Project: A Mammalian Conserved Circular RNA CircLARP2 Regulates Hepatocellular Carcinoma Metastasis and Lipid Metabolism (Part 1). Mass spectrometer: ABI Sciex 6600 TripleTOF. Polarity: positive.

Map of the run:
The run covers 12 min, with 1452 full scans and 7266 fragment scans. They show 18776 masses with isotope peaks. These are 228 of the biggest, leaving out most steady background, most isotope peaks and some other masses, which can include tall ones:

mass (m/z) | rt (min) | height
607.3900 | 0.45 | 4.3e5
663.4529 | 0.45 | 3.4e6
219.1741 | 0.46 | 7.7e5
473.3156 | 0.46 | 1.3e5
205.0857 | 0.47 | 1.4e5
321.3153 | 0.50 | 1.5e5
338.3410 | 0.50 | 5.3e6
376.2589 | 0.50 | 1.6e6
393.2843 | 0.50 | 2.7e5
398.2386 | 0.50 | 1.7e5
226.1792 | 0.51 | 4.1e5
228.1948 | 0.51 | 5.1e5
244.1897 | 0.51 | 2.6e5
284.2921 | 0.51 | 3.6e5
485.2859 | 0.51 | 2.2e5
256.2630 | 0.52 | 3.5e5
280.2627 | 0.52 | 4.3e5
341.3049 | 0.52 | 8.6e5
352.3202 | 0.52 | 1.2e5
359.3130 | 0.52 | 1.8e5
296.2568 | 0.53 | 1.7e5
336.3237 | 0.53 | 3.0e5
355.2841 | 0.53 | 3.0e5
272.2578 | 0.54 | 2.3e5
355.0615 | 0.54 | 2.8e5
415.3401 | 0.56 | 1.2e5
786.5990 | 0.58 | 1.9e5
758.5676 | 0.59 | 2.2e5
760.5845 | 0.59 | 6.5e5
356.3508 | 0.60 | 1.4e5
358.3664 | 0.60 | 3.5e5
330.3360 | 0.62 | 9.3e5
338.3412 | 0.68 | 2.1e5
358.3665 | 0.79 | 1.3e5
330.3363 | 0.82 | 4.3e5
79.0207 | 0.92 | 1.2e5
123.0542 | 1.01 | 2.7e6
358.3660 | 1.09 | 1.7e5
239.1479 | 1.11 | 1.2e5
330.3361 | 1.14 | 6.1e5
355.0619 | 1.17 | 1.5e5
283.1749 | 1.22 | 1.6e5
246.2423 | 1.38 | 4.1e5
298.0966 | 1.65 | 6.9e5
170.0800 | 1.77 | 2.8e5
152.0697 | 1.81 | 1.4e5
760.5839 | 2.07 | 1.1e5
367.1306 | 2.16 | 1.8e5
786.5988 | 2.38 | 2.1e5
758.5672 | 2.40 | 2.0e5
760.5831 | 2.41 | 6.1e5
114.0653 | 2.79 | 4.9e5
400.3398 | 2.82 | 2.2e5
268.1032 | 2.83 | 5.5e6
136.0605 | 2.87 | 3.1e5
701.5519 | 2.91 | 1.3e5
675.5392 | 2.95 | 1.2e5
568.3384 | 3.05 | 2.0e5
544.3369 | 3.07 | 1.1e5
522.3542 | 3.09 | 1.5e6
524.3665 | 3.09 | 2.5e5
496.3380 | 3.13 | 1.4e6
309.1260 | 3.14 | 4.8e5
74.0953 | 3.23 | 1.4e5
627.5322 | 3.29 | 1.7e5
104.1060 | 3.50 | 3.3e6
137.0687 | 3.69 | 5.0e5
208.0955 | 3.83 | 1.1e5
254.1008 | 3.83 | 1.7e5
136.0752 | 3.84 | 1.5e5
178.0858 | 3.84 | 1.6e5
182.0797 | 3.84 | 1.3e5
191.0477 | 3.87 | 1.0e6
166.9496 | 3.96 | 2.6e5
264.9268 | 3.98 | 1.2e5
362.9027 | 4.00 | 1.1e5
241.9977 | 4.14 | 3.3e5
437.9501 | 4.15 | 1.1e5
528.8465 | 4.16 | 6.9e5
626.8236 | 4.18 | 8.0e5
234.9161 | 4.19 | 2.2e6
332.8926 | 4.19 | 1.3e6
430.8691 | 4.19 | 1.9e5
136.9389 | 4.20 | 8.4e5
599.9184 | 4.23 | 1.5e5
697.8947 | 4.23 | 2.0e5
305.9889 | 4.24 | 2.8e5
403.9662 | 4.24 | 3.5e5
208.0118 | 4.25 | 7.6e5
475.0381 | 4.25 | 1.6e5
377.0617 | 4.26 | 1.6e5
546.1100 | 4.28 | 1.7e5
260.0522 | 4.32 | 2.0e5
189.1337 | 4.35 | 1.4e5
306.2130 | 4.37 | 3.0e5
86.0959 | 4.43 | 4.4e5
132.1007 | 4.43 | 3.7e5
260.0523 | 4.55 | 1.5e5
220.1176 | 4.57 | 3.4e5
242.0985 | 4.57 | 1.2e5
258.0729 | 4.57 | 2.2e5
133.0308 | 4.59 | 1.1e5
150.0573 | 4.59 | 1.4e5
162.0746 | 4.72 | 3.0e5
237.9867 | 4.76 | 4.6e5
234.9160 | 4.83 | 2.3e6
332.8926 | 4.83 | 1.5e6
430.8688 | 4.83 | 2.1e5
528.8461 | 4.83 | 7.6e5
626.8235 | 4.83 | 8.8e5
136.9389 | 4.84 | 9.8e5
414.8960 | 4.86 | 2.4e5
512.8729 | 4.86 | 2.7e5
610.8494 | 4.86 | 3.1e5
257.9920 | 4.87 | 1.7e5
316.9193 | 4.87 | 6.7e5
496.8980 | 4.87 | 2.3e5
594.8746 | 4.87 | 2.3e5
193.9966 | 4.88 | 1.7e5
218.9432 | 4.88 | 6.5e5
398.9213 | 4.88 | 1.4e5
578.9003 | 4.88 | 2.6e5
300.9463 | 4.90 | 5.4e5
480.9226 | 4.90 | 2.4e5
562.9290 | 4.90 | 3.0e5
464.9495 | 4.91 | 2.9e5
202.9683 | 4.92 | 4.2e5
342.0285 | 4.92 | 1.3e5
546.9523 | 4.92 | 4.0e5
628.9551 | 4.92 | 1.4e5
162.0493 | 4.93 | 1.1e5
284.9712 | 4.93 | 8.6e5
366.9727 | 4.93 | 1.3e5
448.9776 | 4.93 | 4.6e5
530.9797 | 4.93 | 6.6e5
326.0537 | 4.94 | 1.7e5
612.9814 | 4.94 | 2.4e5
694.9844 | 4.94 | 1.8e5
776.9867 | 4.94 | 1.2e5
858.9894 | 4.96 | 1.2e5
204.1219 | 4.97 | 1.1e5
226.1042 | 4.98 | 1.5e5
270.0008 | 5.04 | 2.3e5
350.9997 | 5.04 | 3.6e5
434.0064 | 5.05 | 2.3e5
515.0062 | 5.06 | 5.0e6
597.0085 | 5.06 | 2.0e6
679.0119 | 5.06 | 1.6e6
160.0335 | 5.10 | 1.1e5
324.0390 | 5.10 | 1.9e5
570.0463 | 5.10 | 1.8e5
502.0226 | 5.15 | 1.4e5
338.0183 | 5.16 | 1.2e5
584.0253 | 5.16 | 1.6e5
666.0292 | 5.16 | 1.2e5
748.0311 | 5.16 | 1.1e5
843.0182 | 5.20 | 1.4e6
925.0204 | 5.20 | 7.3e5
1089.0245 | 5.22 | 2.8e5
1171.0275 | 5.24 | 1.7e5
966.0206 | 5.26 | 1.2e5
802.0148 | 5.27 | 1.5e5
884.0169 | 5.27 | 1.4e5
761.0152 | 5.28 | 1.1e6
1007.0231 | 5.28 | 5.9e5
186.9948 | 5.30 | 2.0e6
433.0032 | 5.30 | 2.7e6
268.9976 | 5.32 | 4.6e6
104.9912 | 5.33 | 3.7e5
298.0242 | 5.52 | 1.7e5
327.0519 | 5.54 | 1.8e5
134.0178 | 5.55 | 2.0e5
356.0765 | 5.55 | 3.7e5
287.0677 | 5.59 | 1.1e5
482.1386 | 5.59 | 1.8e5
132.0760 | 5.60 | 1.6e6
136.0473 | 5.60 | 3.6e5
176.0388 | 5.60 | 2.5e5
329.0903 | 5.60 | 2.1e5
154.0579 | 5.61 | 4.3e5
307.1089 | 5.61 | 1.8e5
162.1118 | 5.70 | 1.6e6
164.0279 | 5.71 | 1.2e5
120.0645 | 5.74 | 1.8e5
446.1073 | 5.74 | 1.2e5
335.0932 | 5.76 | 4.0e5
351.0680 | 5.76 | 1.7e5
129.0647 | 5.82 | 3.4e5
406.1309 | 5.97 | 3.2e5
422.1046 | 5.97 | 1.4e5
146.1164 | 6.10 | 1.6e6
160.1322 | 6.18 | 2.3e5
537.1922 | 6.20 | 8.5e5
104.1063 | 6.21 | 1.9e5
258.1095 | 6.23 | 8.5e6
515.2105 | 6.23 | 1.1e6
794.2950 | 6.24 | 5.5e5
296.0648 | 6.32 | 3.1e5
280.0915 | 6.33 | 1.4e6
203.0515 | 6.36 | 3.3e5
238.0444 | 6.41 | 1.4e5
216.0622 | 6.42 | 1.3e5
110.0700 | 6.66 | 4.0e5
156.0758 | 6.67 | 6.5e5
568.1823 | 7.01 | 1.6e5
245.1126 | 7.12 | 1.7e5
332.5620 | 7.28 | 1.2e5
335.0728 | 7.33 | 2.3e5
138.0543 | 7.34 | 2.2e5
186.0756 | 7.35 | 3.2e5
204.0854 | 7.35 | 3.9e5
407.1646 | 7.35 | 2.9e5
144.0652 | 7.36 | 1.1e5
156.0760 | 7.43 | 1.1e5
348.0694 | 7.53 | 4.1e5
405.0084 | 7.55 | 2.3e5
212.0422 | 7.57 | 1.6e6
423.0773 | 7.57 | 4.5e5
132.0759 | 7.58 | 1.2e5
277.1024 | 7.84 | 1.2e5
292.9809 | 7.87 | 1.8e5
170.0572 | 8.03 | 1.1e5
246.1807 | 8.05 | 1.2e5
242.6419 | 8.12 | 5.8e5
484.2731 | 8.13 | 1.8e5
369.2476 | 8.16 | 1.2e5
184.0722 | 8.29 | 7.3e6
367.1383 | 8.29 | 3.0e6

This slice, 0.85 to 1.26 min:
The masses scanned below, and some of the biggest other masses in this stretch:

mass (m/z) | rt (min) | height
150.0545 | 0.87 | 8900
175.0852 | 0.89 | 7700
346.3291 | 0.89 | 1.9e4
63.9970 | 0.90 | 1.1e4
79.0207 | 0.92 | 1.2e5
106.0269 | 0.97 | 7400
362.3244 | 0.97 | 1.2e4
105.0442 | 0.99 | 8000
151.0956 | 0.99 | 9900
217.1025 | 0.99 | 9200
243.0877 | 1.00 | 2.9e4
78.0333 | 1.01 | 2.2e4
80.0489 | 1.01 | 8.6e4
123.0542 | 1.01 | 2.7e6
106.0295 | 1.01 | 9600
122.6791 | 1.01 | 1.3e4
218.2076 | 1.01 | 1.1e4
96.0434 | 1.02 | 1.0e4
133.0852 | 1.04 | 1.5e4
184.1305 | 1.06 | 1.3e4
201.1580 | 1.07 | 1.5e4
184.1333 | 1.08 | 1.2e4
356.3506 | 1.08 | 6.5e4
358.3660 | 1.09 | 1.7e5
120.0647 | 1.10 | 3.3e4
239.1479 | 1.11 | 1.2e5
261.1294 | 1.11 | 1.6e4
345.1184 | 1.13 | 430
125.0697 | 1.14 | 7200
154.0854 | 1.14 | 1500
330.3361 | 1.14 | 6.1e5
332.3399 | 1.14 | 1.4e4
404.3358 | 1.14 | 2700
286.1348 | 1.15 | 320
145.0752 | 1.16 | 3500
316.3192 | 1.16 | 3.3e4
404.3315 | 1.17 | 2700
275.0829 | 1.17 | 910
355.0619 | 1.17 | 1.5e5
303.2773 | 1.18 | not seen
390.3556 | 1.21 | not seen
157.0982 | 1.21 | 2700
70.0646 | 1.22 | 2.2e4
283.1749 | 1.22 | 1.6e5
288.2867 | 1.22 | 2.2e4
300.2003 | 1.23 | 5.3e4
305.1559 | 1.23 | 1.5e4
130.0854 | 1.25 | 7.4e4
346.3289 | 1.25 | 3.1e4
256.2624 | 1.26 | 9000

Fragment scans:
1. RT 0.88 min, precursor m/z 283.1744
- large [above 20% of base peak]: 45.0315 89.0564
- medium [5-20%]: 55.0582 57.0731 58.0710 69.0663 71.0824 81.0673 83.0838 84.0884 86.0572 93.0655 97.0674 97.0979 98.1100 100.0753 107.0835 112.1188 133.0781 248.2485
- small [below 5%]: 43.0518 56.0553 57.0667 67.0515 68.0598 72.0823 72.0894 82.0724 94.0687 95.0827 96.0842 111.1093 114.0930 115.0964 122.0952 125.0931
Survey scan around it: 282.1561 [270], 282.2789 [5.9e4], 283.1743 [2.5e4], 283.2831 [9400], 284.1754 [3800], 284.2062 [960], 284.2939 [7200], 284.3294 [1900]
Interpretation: Ion formula C12H27O7+; adduct and structure open. A better scan would help confirm this. Some main peaks are unassigned, so the spectrum may be mixed.

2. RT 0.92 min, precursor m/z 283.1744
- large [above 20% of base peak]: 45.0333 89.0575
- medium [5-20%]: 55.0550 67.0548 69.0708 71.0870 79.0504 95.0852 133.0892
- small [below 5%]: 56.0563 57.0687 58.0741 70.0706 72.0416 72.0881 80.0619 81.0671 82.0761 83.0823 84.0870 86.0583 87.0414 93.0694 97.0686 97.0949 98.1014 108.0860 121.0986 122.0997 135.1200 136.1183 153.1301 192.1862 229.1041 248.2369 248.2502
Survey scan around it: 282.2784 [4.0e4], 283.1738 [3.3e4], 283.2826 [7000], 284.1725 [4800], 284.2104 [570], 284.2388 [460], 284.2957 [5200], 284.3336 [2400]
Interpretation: Tentatively Hexaethylene glycol, OCCOCCOCCOCCOCCOCCO (C12H26O7, [M+H]+). A better scan would help confirm this.
Structure candidates for C12H26O7 [M+H]+, most likely first:
- 68% Hexaethylene glycol, OCCOCCOCCOCCOCCOCCO
- 32% something else

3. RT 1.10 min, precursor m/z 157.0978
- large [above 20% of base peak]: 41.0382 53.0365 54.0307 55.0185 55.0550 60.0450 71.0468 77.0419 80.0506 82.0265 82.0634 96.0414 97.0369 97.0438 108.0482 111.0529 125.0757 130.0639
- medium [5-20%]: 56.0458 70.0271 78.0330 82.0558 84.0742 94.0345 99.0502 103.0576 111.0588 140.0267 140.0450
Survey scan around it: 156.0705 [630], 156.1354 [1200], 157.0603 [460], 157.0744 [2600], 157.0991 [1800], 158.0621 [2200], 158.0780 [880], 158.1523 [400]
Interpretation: By mass alone: 80.0506 C5H6N+, 60.0450 C2H6NO+, 55.0550 C4H7+, 55.0185 C3H3O+, 41.0382 C3H5+. No formula scored well. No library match. The spectrum may be mixed.

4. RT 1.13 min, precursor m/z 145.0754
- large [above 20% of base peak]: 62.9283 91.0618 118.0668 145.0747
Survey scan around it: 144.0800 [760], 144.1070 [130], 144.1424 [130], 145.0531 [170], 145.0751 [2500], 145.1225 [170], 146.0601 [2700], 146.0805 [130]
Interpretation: Ion formula C9H9N2+; adduct and structure open. A better scan would help confirm this. Some main peaks are unassigned, so the spectrum may be mixed.

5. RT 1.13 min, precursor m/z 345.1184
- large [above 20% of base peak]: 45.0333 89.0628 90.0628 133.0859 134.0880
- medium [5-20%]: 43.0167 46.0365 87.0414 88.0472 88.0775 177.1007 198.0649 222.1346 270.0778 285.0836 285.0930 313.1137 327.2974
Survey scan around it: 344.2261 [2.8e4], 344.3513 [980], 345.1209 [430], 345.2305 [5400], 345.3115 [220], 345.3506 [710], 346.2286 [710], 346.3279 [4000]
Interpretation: By mass alone: 45.0333 C2H5O+, 43.0167 C2H3O+. No formula scored well. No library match. The spectrum may be mixed.

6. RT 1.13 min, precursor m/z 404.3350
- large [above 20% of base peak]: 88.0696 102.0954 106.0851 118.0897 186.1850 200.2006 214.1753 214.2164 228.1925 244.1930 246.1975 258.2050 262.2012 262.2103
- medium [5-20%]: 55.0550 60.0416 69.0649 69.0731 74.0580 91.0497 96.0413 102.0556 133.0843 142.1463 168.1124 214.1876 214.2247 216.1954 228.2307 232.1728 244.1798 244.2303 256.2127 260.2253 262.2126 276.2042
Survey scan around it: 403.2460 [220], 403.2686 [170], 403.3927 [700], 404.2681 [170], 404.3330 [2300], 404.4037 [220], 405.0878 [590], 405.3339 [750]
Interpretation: By mass alone: 106.0851 C4H12NO2+, 102.0556 C4H8NO2+, 55.0550 C4H7+. Formula candidates: C22H46NO5+ 0.17. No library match.

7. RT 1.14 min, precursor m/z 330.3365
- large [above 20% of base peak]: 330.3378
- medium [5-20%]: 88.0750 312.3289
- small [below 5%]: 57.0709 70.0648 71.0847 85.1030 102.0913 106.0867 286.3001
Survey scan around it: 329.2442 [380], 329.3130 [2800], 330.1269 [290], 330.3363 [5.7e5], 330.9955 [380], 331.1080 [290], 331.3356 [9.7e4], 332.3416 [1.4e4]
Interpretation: Peaks explained: 71.0847 C5H11+, 57.0709 C4H9+. Ion formula C20H44NO2+; adduct and structure open.

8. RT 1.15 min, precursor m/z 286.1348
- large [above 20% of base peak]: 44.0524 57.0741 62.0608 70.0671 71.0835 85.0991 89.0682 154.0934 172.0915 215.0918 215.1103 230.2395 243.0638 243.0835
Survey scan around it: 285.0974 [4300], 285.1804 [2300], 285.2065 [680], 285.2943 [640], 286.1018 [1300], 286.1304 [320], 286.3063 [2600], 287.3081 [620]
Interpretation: Mass differences fit C5H8O4 to 154.0934. By mass alone: 62.0608 C2H8NO+. No formula scored well. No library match.

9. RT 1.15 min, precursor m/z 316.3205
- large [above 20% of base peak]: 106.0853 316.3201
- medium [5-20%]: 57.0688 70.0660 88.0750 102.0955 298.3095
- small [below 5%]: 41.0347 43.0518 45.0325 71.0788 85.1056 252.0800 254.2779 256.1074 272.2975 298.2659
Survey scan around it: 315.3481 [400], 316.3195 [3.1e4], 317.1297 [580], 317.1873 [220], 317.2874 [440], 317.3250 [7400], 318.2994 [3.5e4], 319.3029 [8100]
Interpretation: Mass differences fit H2O to 298.3095. Ion formula C19H42NO2+; adduct and structure open. A better scan would help confirm this.
Structure candidates, most likely first:
- 48% 2-[2-hydroxyethyl(pentadecyl)amino]ethanol, CCCCCCCCCCCCCCCN(CCO)CCO as [M+H]+
- 3% FA 19:0, CCCCCCCCCCCCCCCCCCC(=O)O as [M+NH4]+
- 49% something else

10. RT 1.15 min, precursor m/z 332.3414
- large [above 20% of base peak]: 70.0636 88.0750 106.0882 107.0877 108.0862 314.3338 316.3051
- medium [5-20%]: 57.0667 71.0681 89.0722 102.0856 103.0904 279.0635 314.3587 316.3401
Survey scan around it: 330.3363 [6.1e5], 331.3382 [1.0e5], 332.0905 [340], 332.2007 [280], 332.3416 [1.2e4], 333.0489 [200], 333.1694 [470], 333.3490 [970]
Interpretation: By mass alone: 89.0722 C3H9N2O+, 88.0750 C4H10NO+, 70.0636 C4H8N+. No formula scored well. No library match.

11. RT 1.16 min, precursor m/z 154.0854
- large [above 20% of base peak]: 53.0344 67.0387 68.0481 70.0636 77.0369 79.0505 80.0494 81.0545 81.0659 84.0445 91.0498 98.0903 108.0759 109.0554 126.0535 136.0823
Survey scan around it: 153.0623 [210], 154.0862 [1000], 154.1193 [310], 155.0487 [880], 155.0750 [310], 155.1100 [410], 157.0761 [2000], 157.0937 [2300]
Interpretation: Mass differences fit C2H4 to 126.0535. Peaks explained: 80.0494 C5H6N+, 70.0636 C4H8N+. Tentative composition C8H12NO2+. Some main peaks are unassigned, so the spectrum may be mixed.

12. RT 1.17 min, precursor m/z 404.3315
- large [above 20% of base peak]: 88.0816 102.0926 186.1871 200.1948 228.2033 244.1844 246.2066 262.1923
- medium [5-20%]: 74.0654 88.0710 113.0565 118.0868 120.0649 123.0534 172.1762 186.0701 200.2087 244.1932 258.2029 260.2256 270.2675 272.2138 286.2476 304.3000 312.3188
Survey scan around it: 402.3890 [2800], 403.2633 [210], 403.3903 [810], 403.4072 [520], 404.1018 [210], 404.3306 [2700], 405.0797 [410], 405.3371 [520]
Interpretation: By mass alone: 120.0649 C4H10NO3+, 118.0868 C5H12NO2+, 102.0926 C5H12NO+. No formula scored well. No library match.

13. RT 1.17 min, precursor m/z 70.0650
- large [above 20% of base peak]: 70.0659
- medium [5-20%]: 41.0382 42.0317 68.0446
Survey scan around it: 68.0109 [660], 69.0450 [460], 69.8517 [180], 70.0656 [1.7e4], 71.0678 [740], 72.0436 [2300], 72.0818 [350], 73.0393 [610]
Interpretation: Ion formula C4H8N+; adduct and structure open. A better scan would help confirm this.

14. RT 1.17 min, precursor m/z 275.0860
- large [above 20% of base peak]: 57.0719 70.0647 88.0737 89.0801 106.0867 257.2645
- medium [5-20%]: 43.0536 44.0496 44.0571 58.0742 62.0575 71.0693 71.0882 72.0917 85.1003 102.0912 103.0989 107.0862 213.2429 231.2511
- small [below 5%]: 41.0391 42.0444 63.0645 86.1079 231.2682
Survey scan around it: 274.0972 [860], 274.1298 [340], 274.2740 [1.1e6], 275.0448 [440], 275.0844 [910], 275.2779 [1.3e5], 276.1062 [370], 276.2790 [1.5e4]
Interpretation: By mass alone: 107.0862 C8H11+, 106.0867 C4H12NO2+, 70.0647 C4H8N+, 44.0496 C2H6N+, 43.0536 C3H7+. No formula scored well. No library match. The spectrum may be mixed.

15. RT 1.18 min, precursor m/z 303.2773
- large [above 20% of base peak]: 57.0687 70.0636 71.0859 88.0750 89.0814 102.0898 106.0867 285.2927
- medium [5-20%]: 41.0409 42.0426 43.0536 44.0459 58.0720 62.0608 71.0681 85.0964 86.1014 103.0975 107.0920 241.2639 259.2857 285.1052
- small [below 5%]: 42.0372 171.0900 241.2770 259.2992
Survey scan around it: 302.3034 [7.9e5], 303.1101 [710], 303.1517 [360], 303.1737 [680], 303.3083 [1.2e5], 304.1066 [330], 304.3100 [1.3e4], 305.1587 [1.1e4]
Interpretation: By mass alone: 106.0867 C4H12NO2+, 88.0750 C4H10NO+, 71.0859 C5H11+, 70.0636 C4H8N+, 57.0687 C4H9+. No formula scored well. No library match.

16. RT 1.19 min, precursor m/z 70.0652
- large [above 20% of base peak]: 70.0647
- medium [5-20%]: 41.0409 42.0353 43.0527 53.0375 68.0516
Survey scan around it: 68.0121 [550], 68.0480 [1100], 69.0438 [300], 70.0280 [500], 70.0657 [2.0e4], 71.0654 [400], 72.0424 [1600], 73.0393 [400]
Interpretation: Mass differences fit NH3 to 53.0375. Tentative composition C4H8N+. A better scan would help confirm this.

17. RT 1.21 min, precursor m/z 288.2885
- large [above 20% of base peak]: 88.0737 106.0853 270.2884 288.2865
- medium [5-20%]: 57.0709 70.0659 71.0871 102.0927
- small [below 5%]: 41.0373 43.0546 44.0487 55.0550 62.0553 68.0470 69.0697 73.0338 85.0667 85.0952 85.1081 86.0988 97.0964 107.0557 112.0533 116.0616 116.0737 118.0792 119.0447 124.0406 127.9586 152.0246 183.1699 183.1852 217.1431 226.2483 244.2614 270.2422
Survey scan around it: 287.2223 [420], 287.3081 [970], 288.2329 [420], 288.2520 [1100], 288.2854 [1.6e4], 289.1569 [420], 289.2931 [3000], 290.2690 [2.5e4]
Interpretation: Peaks explained: 106.0853 C4H12NO2+, 102.0927 C5H12NO+, 70.0659 C4H8N+. Tentative composition C17H38NO2+.

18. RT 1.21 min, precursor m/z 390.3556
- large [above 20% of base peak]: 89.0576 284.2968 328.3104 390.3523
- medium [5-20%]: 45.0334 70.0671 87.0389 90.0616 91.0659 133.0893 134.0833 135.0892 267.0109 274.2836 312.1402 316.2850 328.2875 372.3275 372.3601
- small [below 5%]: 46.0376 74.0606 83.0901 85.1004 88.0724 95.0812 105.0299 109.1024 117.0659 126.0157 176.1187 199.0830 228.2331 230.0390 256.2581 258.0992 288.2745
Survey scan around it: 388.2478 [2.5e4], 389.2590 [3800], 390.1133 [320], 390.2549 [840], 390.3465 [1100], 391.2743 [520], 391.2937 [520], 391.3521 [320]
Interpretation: By mass alone: 109.1024 C8H13+, 85.1004 C6H13+, 74.0606 C3H8NO+, 45.0334 C2H5O+. No formula scored well. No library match.

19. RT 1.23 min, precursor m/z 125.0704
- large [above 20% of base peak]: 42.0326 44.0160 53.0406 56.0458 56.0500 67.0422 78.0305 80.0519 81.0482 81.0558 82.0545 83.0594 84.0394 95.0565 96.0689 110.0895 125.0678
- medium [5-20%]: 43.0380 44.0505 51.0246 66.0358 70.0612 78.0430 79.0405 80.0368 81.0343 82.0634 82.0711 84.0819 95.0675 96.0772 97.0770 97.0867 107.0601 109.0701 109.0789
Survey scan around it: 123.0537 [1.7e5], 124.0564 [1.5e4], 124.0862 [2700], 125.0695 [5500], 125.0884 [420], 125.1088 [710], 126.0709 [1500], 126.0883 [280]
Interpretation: Mass differences fit H2O to 107.0601, C2H2O to 83.0594. By mass alone: 97.0770 C5H9N2+, 56.0500 C3H6N+, 44.0505 C2H6N+, 42.0326 C2H4N+. No formula scored well. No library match.

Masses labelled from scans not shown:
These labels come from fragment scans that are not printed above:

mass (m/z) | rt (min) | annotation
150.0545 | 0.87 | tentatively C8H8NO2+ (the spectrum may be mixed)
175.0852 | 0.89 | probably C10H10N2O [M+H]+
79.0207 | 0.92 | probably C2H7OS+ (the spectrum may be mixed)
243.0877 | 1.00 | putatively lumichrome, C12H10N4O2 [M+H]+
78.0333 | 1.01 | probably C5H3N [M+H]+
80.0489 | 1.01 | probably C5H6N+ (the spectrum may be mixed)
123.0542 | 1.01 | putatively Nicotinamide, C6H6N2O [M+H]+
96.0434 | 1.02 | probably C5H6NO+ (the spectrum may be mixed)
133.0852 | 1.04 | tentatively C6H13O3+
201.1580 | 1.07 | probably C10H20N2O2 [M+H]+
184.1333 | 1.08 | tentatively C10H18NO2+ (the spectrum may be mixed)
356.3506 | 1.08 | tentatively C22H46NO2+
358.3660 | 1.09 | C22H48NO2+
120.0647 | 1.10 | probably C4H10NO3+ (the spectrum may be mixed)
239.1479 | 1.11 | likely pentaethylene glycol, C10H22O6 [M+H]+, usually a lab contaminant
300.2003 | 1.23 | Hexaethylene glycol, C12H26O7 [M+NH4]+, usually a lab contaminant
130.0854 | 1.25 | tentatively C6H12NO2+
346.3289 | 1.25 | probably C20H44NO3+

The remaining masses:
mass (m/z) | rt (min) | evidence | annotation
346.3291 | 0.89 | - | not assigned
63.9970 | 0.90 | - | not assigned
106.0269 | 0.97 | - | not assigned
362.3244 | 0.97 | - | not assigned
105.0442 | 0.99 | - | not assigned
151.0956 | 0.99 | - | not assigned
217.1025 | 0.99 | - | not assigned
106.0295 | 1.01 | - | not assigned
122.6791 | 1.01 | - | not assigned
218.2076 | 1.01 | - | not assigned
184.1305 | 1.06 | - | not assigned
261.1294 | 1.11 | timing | probably [M+Na]+ of the molecule that gives 239.1479 (likely pentaethylene glycol), usually a lab contaminant
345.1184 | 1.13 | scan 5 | not assigned
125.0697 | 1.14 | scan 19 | not assigned
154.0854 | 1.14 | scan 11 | tentatively C8H12NO2+ (the spectrum may be mixed)
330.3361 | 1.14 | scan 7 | C20H44NO2+
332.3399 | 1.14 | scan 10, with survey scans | probably an isotope peak of 330.3361
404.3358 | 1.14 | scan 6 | not assigned
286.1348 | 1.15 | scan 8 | not assigned
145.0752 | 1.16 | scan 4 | probably C9H9N2+ (the spectrum may be mixed)
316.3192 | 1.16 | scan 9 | probably C19H42NO2+
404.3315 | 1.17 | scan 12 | not assigned
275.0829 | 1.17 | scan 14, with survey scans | probably an isotope peak of 273.0872
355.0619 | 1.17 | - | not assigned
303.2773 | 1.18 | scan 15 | not assigned
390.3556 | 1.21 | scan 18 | not assigned
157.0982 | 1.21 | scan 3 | not assigned
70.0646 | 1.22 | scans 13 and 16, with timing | C4H8N+, probably an in-source fragment of the molecule that gives 288.2867 (tentatively C17H38NO2+)
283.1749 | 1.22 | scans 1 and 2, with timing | probably [M+H]+ of the molecule that gives 300.2003 (Hexaethylene glycol), usually a lab contaminant
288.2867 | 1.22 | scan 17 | tentatively C17H38NO2+
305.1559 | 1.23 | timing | probably [M+Na]+ of the molecule that gives 300.2003 (Hexaethylene glycol), usually a lab contaminant
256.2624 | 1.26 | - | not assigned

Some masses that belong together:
- At 1.11 min, 2 masses probably come from one molecule, likely pentaethylene glycol (C10H22O6), usually a lab contaminant: 239.1479 [M+H]+ and 261.1294 [M+Na]+.
- At 1.23 min, 3 masses probably come from one molecule, Hexaethylene glycol (C12H26O7), usually a lab contaminant: 300.2003 [M+NH4]+, 283.1749 [M+H]+ and 305.1559 [M+Na]+.